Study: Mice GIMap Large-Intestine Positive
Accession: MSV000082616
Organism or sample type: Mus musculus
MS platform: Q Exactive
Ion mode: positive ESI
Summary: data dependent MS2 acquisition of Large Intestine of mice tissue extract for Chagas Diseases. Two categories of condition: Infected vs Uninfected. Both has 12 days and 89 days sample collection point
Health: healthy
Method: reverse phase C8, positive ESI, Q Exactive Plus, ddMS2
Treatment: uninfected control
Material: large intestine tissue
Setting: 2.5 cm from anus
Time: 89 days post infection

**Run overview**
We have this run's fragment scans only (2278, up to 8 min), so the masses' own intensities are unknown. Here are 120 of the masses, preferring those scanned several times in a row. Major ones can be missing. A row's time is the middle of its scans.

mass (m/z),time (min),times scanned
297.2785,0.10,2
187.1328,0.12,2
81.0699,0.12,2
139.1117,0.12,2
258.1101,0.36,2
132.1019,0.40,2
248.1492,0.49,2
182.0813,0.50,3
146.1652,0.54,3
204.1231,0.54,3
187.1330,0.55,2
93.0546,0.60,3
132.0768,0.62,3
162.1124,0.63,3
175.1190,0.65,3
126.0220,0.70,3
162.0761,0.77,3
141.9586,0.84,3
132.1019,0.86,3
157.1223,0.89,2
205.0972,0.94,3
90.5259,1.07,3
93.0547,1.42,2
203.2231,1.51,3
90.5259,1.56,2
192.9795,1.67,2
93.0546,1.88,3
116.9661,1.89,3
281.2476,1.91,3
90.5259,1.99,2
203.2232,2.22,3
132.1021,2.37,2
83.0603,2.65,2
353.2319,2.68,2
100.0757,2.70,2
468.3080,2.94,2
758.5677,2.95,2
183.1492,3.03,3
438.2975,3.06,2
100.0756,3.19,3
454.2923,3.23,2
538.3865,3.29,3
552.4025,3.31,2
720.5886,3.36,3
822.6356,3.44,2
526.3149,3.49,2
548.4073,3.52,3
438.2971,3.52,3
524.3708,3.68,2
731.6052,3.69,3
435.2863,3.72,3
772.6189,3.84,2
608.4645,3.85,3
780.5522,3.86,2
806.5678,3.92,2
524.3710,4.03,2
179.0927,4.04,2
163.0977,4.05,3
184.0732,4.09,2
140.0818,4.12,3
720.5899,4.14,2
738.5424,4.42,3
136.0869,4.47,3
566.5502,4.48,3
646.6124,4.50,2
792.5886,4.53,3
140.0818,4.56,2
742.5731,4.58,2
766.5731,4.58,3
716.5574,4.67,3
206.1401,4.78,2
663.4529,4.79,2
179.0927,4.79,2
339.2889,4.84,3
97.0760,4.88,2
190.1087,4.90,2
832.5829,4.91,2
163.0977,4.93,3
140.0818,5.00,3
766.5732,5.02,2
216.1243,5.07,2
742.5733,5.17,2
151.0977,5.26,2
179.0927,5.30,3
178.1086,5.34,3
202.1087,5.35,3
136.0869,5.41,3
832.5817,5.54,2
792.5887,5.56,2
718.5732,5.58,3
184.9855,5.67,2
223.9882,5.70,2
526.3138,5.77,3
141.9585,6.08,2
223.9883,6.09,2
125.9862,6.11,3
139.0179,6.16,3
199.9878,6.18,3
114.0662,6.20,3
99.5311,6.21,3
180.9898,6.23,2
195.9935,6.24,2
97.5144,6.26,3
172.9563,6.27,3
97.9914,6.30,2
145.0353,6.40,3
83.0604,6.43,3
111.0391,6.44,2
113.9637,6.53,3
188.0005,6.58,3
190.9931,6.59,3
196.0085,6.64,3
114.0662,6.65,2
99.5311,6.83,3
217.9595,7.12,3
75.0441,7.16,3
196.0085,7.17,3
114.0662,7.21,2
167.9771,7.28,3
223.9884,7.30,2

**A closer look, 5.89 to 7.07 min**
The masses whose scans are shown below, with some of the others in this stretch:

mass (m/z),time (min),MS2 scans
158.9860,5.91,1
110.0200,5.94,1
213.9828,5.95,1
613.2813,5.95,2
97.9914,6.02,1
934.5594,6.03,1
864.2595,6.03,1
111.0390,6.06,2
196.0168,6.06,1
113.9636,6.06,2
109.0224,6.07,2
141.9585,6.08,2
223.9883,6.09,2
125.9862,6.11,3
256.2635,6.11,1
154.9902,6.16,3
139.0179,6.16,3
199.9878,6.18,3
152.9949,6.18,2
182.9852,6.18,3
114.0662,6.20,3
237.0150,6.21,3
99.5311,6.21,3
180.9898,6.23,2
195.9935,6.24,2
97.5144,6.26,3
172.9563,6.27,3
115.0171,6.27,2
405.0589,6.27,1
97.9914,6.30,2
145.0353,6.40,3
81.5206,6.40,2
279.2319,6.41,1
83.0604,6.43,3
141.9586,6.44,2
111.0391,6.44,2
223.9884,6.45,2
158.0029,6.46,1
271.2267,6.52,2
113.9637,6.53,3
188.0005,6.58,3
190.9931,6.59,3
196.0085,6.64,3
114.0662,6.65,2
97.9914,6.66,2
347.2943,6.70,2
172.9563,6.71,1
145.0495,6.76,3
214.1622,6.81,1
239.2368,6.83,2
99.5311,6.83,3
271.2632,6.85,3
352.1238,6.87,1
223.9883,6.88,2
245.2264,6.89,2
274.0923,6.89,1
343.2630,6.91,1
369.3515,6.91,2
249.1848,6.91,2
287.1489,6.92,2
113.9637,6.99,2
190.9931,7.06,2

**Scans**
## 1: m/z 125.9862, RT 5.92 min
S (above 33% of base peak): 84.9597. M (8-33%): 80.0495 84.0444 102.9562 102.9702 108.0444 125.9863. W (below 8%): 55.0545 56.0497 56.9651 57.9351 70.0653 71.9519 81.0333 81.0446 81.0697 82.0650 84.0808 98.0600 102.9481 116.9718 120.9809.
Probably not a sample metabolite as such: calcium adduct ion, CaC3H4NO2+. Estimated probability 0.65.

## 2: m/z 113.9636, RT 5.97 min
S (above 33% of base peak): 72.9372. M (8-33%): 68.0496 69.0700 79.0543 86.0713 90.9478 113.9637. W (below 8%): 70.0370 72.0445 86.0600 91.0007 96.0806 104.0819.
Probably not a sample metabolite as such: iron adduct ion, FeC2H4NO+. Estimated probability 0.97.

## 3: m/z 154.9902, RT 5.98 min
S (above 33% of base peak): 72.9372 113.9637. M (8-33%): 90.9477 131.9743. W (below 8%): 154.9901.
Reads as inorganic or metal-containing ion. Estimated probability 0.80.

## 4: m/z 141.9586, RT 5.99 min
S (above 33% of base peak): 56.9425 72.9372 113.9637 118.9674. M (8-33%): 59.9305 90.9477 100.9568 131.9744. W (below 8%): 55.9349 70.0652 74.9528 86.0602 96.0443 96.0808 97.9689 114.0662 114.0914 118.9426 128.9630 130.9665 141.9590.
Reads as inorganic or metal-containing ion. Estimated probability 0.80.

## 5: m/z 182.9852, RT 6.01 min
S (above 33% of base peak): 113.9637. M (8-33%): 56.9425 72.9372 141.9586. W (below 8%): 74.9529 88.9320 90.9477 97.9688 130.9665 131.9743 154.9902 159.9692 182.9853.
Reads as inorganic or metal-containing ion. Estimated probability 0.80.

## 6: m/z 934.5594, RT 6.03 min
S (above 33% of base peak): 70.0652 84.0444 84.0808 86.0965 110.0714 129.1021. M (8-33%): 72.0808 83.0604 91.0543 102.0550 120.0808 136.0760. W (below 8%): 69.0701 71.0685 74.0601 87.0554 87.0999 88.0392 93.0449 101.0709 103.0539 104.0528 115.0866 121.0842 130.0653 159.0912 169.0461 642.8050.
Fragments with one fitting formula: 136.0760 C8H10NO+, 129.1021 C6H13N2O+, 120.0808 C8H10N+, 110.0714 C5H8N3+, 102.0550 C4H8NO2+, 91.0543 C7H7+, 86.0965 C5H12N+, 84.0808 C5H10N+, 84.0444 C4H6NO+, 83.0604 C4H7N2+, 74.0601 C3H8NO+, 72.0808 C4H10N+, 70.0652 C4H8N+. Possible markers: 136.0760 (tyrosine immonium), 120.0808 (phenylalanine immonium), 110.0714 (histidine immonium).

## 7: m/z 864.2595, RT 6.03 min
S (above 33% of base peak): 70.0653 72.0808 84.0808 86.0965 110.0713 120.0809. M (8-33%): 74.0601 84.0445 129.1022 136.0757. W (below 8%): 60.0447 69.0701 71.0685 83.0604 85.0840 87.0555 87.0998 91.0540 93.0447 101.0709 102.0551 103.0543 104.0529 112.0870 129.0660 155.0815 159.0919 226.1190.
Fragments with one fitting formula: 159.0919 C10H11N2+, 136.0757 C8H10NO+, 129.1022 C6H13N2O+, 120.0809 C8H10N+, 112.0870 C5H10N3+, 110.0713 C5H8N3+, 103.0543 C8H7+, 102.0551 C4H8NO2+, 101.0709 C4H9N2O+, 86.0965 C5H12N+, 84.0808 C5H10N+, 84.0445 C4H6NO+, 83.0604 C4H7N2+, 74.0601 C3H8NO+, 72.0808 C4H10N+, 70.0653 C4H8N+. Possible markers: 120.0809 (phenylalanine immonium), 110.0713 (histidine immonium), 86.0965 (leucine or isoleucine immonium).

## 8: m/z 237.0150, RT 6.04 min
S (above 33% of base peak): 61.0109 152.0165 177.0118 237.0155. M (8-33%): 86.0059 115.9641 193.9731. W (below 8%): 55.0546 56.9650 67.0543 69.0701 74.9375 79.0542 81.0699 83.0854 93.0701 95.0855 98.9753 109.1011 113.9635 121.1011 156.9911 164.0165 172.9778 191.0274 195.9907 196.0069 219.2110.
Tentatively 2-(4,5-dihydro-1,3-thiazol-2-yl)-1,3-benzothiazol-6-ol, Oc1ccc2nc(C3=NCCS3)sc2c1 (C10H8N2OS2, [M+H]+). Estimated probability 0.52. Class: Benzothiazoles.
Possible structures for C10H8N2OS2 [M+H]+ (probability): 2-(4,5-dihydro-1,3-thiazol-2-yl)-1,3-benzothiazol-6-ol, Oc1ccc2nc(C3=NCCS3)sc2c1, p=52%; something else, p=48%
Fragment ions: 61.0109 = C2H5S+; 86.0059 = C3H4NS+; 152.0165 = C7H6NOS+ (C3H3NS lost); 177.0118 = C8H5N2OS+ (C2H4S lost); 191.0274 = C9H7N2OS+ (CH2S lost); 237.0155 = precursor

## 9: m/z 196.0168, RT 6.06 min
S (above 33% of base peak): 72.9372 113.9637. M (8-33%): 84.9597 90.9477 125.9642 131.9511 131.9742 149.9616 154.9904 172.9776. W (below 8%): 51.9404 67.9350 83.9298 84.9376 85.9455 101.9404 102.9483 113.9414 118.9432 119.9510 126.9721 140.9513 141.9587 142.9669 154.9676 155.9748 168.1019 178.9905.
Reads as inorganic or metal-containing ion. Estimated probability 0.80.

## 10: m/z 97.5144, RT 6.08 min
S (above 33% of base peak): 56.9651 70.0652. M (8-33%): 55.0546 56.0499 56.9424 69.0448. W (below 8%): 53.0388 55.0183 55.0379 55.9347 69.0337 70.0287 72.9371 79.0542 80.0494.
Unassigned.

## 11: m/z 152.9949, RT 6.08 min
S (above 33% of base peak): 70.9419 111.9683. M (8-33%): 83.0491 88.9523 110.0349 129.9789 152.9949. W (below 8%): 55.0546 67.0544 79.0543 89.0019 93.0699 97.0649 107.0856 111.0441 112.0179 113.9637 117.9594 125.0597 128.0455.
Reads as inorganic or metal-containing ion. A better scan would help confirm this. Estimated probability 0.78.

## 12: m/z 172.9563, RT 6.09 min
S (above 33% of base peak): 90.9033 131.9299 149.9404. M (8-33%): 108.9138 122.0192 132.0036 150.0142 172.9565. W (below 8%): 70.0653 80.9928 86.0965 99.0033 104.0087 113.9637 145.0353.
Reads as inorganic or metal-containing ion. Estimated probability 0.80.

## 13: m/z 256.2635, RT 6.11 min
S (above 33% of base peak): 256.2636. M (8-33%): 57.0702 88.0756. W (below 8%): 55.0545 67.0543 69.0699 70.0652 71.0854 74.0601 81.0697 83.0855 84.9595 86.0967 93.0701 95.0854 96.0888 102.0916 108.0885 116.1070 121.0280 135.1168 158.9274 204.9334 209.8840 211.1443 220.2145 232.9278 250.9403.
[M+H]+ of C16H33NO; a weak lead is Palmitamide, CCCCCCCCCCCCCCCC(N)=O or something close to it. Estimated probability 0.69.
Possible structures for C16H33NO [M+H]+ (probability): Palmitamide, CCCCCCCCCCCCCCCC(N)=O, p=30%; something else, p=70%
Fragment ions: 55.0545 = C4H7+; 57.0702 = C4H9+; 67.0543 = C5H7+; 69.0699 = C5H9+; 70.0652 = C4H8N+; 71.0854 = C5H11+; 74.0601 = C3H8NO+; 81.0697 = C6H9+; 83.0855 = C6H11+; 86.0967 = C5H12N+; 88.0756 = C4H10NO+; 93.0701 = C7H9+; 95.0854 = C7H11+; 102.0916 = C5H12NO+; 116.1070 = C6H14NO+; 135.1168 = C10H15+; 256.2636 = precursor

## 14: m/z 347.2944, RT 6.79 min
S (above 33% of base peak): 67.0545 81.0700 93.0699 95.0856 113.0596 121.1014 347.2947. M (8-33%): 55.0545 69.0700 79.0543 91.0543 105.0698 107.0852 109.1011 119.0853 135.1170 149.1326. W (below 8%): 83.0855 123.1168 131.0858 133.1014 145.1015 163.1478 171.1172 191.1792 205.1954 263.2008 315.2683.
Composition C23H39O2+; not identified further. Estimated probability 0.99.
Fragment ions: 55.0545 = C4H7+; 67.0545 = C5H7+; 69.0700 = C5H9+; 79.0543 = C6H7+; 81.0700 = C6H9+; 83.0855 = C6H11+; 91.0543 = C7H7+; 93.0699 = C7H9+; 95.0856 = C7H11+; 105.0698 = C8H9+; 107.0852 = C8H11+; 109.1011 = C8H13+; 113.0596 = C6H9O2+; 119.0853 = C9H11+; 121.1014 = C9H13+; 123.1168 = C9H15+; 131.0858 = C10H11+; 133.1014 = C10H13+; 135.1170 = C10H15+; 145.1015 = C11H13+; 149.1326 = C11H17+; 163.1478 = C12H19+; 171.1172 = C13H15+; 191.1792 = C14H23+; 205.1954 = C15H25+; 263.2008 = C17H27O2+ (C6H12 lost); 315.2683 = C22H35O+ (CH4O lost); 347.2947 = precursor

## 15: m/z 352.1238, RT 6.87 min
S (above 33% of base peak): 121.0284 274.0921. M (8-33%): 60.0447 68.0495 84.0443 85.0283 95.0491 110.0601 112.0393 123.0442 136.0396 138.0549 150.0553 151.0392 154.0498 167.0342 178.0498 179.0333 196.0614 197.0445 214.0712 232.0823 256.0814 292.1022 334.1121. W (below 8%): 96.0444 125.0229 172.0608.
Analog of Aceneuramic acid (CC(=O)NC(C(O)CC(=O)C(=O)O)C(O)C(O)C(O)CO); mass difference +42.0106, +C2H2O. Ion C13H22NO10+, neutral C13H21NO10. Probably an acetyl group added; the site is not known.
Fragment ions: 60.0447 = C2H6NO+; 68.0495 = C4H6N+; 84.0443 = C4H6NO+; 85.0283 = C4H5O2+; 95.0491 = C6H7O+; 96.0444 = C5H6NO+; 110.0601 = C6H8NO+; 112.0393 = C5H6NO2+; 121.0284 = C7H5O2+; 123.0442 = C7H7O2+; 125.0229 = C6H5O3+; 136.0396 = C7H6NO2+; 138.0549 = C7H8NO2+; 150.0553 = C8H8NO2+; 151.0392 = C8H7O3+; 154.0498 = C7H8NO3+; 167.0342 = C8H7O4+; 172.0608 = C7H10NO4+; 178.0498 = C9H8NO3+; 179.0333 = C9H7O4+; 214.0712 = C9H12NO5+; 232.0823 = C9H14NO6+; 256.0814 = C11H14NO6+; 274.0921 = C11H16NO7+ (C2H6O3 lost); 292.1022 = C11H18NO8+ (C2H4O2 lost); 334.1121 = C13H20NO9+ (H2O lost)

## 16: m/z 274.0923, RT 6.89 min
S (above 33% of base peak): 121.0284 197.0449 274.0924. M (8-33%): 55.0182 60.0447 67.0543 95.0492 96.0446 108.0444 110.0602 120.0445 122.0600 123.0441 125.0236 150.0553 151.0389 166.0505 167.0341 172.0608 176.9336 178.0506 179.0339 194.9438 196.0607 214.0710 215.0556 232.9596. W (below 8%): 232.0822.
Composition C11H16NO7+; not identified further. Estimated probability 1.00.
Fragment ions: 55.0182 = C3H3O+; 60.0447 = C2H6NO+; 67.0543 = C5H7+; 95.0492 = C6H7O+; 96.0446 = C5H6NO+; 108.0444 = C6H6NO+; 110.0602 = C6H8NO+; 120.0445 = C7H6NO+; 121.0284 = C7H5O2+; 122.0600 = C7H8NO+; 123.0441 = C7H7O2+; 125.0236 = C6H5O3+; 150.0553 = C8H8NO2+; 151.0389 = C8H7O3+; 166.0505 = C8H8NO3+; 167.0341 = C8H7O4+; 172.0608 = C7H10NO4+; 178.0506 = C9H8NO3+; 179.0339 = C9H7O4+; 196.0607 = C9H10NO4+ (C2H6O3 lost); 197.0449 = C9H9O5+ (C2H7NO2 lost); 214.0710 = C9H12NO5+ (C2H4O2 lost); 215.0556 = C9H11O6+ (C2H5NO lost); 232.0822 = C9H14NO6+ (C2H2O lost); 274.0924 = precursor

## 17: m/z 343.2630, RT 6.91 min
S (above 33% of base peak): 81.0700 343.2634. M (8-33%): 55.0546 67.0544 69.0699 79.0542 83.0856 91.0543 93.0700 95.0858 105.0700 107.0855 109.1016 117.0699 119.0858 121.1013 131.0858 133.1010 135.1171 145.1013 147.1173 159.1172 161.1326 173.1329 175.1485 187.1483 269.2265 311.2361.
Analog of 2-Androstenone (CC12CCC3C(CCC4CC=CCC43C)C1CCC2=O); mass difference +70.0419, +C4H6O. So [M+H]+ of C23H34O2. The formula is firmer than the structure.
Fragment ions: 55.0546 = C4H7+; 67.0544 = C5H7+; 69.0699 = C5H9+; 79.0542 = C6H7+; 81.0700 = C6H9+; 83.0856 = C6H11+; 91.0543 = C7H7+; 93.0700 = C7H9+; 95.0858 = C7H11+; 105.0700 = C8H9+; 107.0855 = C8H11+; 109.1016 = C8H13+; 117.0699 = C9H9+; 119.0858 = C9H11+; 121.1013 = C9H13+; 131.0858 = C10H11+; 133.1010 = C10H13+; 135.1171 = C10H15+; 145.1013 = C11H13+; 147.1173 = C11H15+; 159.1172 = C12H15+; 161.1326 = C12H17+; 173.1329 = C13H17+; 175.1485 = C13H19+; 187.1483 = C14H19+; 343.2634 = precursor

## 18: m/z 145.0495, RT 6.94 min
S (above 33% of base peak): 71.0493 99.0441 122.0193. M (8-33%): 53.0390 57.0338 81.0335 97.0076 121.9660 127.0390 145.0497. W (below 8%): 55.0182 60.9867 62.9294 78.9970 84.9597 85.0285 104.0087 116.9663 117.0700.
Composition C6H9O4+; not identified further. Estimated probability 1.00.
Fragment ions: 53.0390 = C4H5+ (C2H4O4 lost); 55.0182 = C3H3O+ (C3H6O3 lost); 57.0338 = C3H5O+ (C3H4O3 lost); 71.0493 = C4H7O+ (C2H2O3 lost); 81.0335 = C5H5O+ (CH2O2 + H2O lost); 85.0285 = C4H5O2+ (C2H4O2 lost); 99.0441 = C5H7O2+ (CH2O2 lost); 127.0390 = C6H7O3+ (H2O lost); 145.0497 = precursor

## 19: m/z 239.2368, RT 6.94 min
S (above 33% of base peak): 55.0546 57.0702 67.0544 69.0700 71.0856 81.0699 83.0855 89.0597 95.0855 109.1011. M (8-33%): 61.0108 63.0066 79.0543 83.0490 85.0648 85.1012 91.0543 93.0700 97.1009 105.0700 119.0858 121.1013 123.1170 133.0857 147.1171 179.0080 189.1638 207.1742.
Composition C16H31O+; not identified further. Estimated probability 1.00.
Possible structures for C16H30O [M+H]+ (probability): hexadec-1-yn-3-ol, C#CC(O)CCCCCCCCCCCCC, p=6%; hexadec-1-en-5-one, C=CCCC(=O)CCCCCCCCCCC, p=4%; something else, p=90%
Fragment ions: 55.0546 = C4H7+; 57.0702 = C4H9+; 67.0544 = C5H7+; 69.0700 = C5H9+; 71.0856 = C5H11+; 79.0543 = C6H7+; 81.0699 = C6H9+; 83.0490 = C5H7O+; 83.0855 = C6H11+; 85.0648 = C5H9O+; 85.1012 = C6H13+; 93.0700 = C7H9+; 95.0855 = C7H11+; 97.1009 = C7H13+; 109.1011 = C8H13+; 121.1013 = C9H13+; 123.1170 = C9H15+

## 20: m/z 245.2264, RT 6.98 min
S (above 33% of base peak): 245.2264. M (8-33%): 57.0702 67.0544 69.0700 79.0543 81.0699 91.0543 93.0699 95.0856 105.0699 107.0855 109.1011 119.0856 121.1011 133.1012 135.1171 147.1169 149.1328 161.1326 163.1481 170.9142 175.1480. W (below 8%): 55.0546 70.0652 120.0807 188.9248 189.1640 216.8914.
The ion is best explained as C18H29+.
Fragment ions: 55.0546 = C4H7+; 57.0702 = C4H9+; 67.0544 = C5H7+; 69.0700 = C5H9+; 79.0543 = C6H7+; 81.0699 = C6H9+; 91.0543 = C7H7+; 93.0699 = C7H9+; 95.0856 = C7H11+; 105.0699 = C8H9+; 107.0855 = C8H11+; 109.1011 = C8H13+; 119.0856 = C9H11+; 121.1011 = C9H13+; 133.1012 = C10H13+; 135.1171 = C10H15+; 147.1169 = C11H15+ (C7H14 lost); 149.1328 = C11H17+ (C7H12 lost); 161.1326 = C12H17+ (C6H12 lost); 163.1481 = C12H19+ (C6H10 lost); 175.1480 = C13H19+ (C5H10 lost); 189.1640 = C14H21+ (C4H8 lost); 245.2264 = precursor

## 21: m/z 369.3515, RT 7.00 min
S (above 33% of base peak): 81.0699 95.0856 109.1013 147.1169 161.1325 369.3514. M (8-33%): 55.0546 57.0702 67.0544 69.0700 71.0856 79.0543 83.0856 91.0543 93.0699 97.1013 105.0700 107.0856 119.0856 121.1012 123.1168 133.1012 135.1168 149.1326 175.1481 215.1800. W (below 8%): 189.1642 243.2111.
Composition C27H45+; not identified further. Estimated probability 1.00.
Fragment ions: 55.0546 = C4H7+; 57.0702 = C4H9+; 67.0544 = C5H7+; 69.0700 = C5H9+; 71.0856 = C5H11+; 79.0543 = C6H7+; 81.0699 = C6H9+; 83.0856 = C6H11+; 91.0543 = C7H7+; 93.0699 = C7H9+; 95.0856 = C7H11+; 97.1013 = C7H13+; 105.0700 = C8H9+; 107.0856 = C8H11+; 109.1013 = C8H13+; 119.0856 = C9H11+; 121.1012 = C9H13+; 123.1168 = C9H15+; 133.1012 = C10H13+; 135.1168 = C10H15+; 147.1169 = C11H15+; 149.1326 = C11H17+; 161.1325 = C12H17+; 175.1481 = C13H19+; 189.1642 = C14H21+; 215.1800 = C16H23+; 243.2111 = C18H27+; 369.3514 = precursor

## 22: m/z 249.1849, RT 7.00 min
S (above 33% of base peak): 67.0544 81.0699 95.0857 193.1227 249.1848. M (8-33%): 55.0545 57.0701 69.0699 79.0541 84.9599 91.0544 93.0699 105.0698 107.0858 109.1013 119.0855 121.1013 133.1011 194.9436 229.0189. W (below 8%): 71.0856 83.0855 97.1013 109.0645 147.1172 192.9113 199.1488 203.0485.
Composition C16H25O2+; not identified further. Estimated probability 1.00.
Fragment ions: 55.0545 = C4H7+; 57.0701 = C4H9+; 67.0544 = C5H7+; 69.0699 = C5H9+; 71.0856 = C5H11+; 79.0541 = C6H7+; 81.0699 = C6H9+; 83.0855 = C6H11+; 91.0544 = C7H7+; 93.0699 = C7H9+; 95.0857 = C7H11+; 97.1013 = C7H13+; 105.0698 = C8H9+; 107.0858 = C8H11+; 109.0645 = C7H9O+; 109.1013 = C8H13+; 119.0855 = C9H11+; 121.1013 = C9H13+; 133.1011 = C10H13+; 147.1172 = C11H15+; 193.1227 = C12H17O2+ (C4H8 lost); 199.1488 = C15H19+; 249.1848 = precursor

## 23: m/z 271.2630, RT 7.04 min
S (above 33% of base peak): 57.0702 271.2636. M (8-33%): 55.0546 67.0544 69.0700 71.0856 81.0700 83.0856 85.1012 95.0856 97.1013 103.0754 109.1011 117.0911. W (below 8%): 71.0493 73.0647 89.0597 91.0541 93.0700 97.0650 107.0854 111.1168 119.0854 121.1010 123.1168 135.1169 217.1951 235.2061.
C17H35O2+; most likely C17H34O2 as [M+H]+. No structure assigned. Estimated probability 0.97.
Fragment ions: 55.0546 = C4H7+; 57.0702 = C4H9+; 67.0544 = C5H7+; 69.0700 = C5H9+; 71.0493 = C4H7O+; 71.0856 = C5H11+; 73.0647 = C4H9O+; 81.0700 = C6H9+; 83.0856 = C6H11+; 85.1012 = C6H13+; 93.0700 = C7H9+; 95.0856 = C7H11+; 97.0650 = C6H9O+; 97.1013 = C7H13+; 103.0754 = C5H11O2+; 107.0854 = C8H11+; 109.1011 = C8H13+; 111.1168 = C8H15+; 117.0911 = C6H13O2+; 121.1010 = C9H13+; 123.1168 = C9H15+; 135.1169 = C10H15+; 271.2636 = precursor

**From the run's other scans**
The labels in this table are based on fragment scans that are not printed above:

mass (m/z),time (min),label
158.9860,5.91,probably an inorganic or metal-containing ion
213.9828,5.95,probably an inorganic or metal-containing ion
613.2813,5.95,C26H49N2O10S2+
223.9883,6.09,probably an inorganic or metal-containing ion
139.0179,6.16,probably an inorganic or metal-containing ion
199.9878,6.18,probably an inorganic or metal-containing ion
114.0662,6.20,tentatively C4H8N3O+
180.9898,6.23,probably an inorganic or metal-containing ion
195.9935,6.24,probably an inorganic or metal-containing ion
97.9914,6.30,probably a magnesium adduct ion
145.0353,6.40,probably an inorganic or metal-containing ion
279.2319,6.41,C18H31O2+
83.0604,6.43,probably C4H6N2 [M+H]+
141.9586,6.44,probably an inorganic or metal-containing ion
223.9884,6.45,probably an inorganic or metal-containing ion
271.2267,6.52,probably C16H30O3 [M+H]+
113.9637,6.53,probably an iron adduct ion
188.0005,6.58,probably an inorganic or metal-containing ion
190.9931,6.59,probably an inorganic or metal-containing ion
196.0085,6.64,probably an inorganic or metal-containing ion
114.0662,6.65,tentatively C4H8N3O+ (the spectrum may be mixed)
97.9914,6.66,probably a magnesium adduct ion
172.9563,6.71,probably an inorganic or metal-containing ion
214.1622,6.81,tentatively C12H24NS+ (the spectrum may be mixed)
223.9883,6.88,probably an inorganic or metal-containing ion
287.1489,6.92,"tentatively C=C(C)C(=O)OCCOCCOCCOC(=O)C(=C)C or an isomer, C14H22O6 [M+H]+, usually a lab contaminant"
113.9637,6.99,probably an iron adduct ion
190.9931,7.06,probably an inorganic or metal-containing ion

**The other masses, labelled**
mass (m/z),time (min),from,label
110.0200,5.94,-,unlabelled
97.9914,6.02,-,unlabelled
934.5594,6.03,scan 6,unlabelled
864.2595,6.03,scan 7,unlabelled
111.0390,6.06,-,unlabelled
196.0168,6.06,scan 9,probably an inorganic or metal-containing ion
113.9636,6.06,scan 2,probably an iron adduct ion
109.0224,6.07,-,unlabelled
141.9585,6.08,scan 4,probably an inorganic or metal-containing ion
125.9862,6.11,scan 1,probably a calcium adduct ion
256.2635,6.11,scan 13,"tentatively Palmitamide or an isomer, C16H33NO [M+H]+, usually a lab contaminant"
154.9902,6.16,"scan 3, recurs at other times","probably an inorganic or metal-containing ion (perhaps background, or a peak's tail)"
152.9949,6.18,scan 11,probably an inorganic or metal-containing ion
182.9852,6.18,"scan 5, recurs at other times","probably an inorganic or metal-containing ion (perhaps background, or a peak's tail)"
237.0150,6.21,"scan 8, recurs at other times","tentatively 2-(4,5-dihydro-1,3-thiazol-2-yl)-1,3-benzothiazol-6-ol, C10H8N2OS2 [M+H]+ (perhaps background, or a peak's tail)"
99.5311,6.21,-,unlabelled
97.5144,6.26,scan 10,unlabelled
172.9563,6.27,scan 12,probably an inorganic or metal-containing ion
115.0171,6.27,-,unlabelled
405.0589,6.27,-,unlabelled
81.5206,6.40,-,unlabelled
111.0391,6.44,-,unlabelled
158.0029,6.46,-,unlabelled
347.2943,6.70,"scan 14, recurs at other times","C23H39O2+ (perhaps background, or a peak's tail)"
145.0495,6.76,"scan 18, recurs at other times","C6H9O4+ (perhaps background, or a peak's tail)"
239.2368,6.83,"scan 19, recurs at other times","C16H31O+ (perhaps background, or a peak's tail)"
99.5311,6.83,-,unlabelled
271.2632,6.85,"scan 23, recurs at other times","probably C17H34O2 [M+H]+ (perhaps background, or a peak's tail)"
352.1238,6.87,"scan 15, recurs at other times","C13H22NO10+ (perhaps background, or a peak's tail)"
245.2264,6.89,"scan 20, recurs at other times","C18H29+ (perhaps background, or a peak's tail)"
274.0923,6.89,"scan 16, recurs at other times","C11H16NO7+ (perhaps background, or a peak's tail)"
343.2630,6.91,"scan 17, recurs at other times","probably C23H34O2 [M+H]+ (perhaps background, or a peak's tail)"
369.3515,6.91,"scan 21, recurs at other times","C27H45+ (perhaps background, or a peak's tail)"
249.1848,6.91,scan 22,C16H25O2+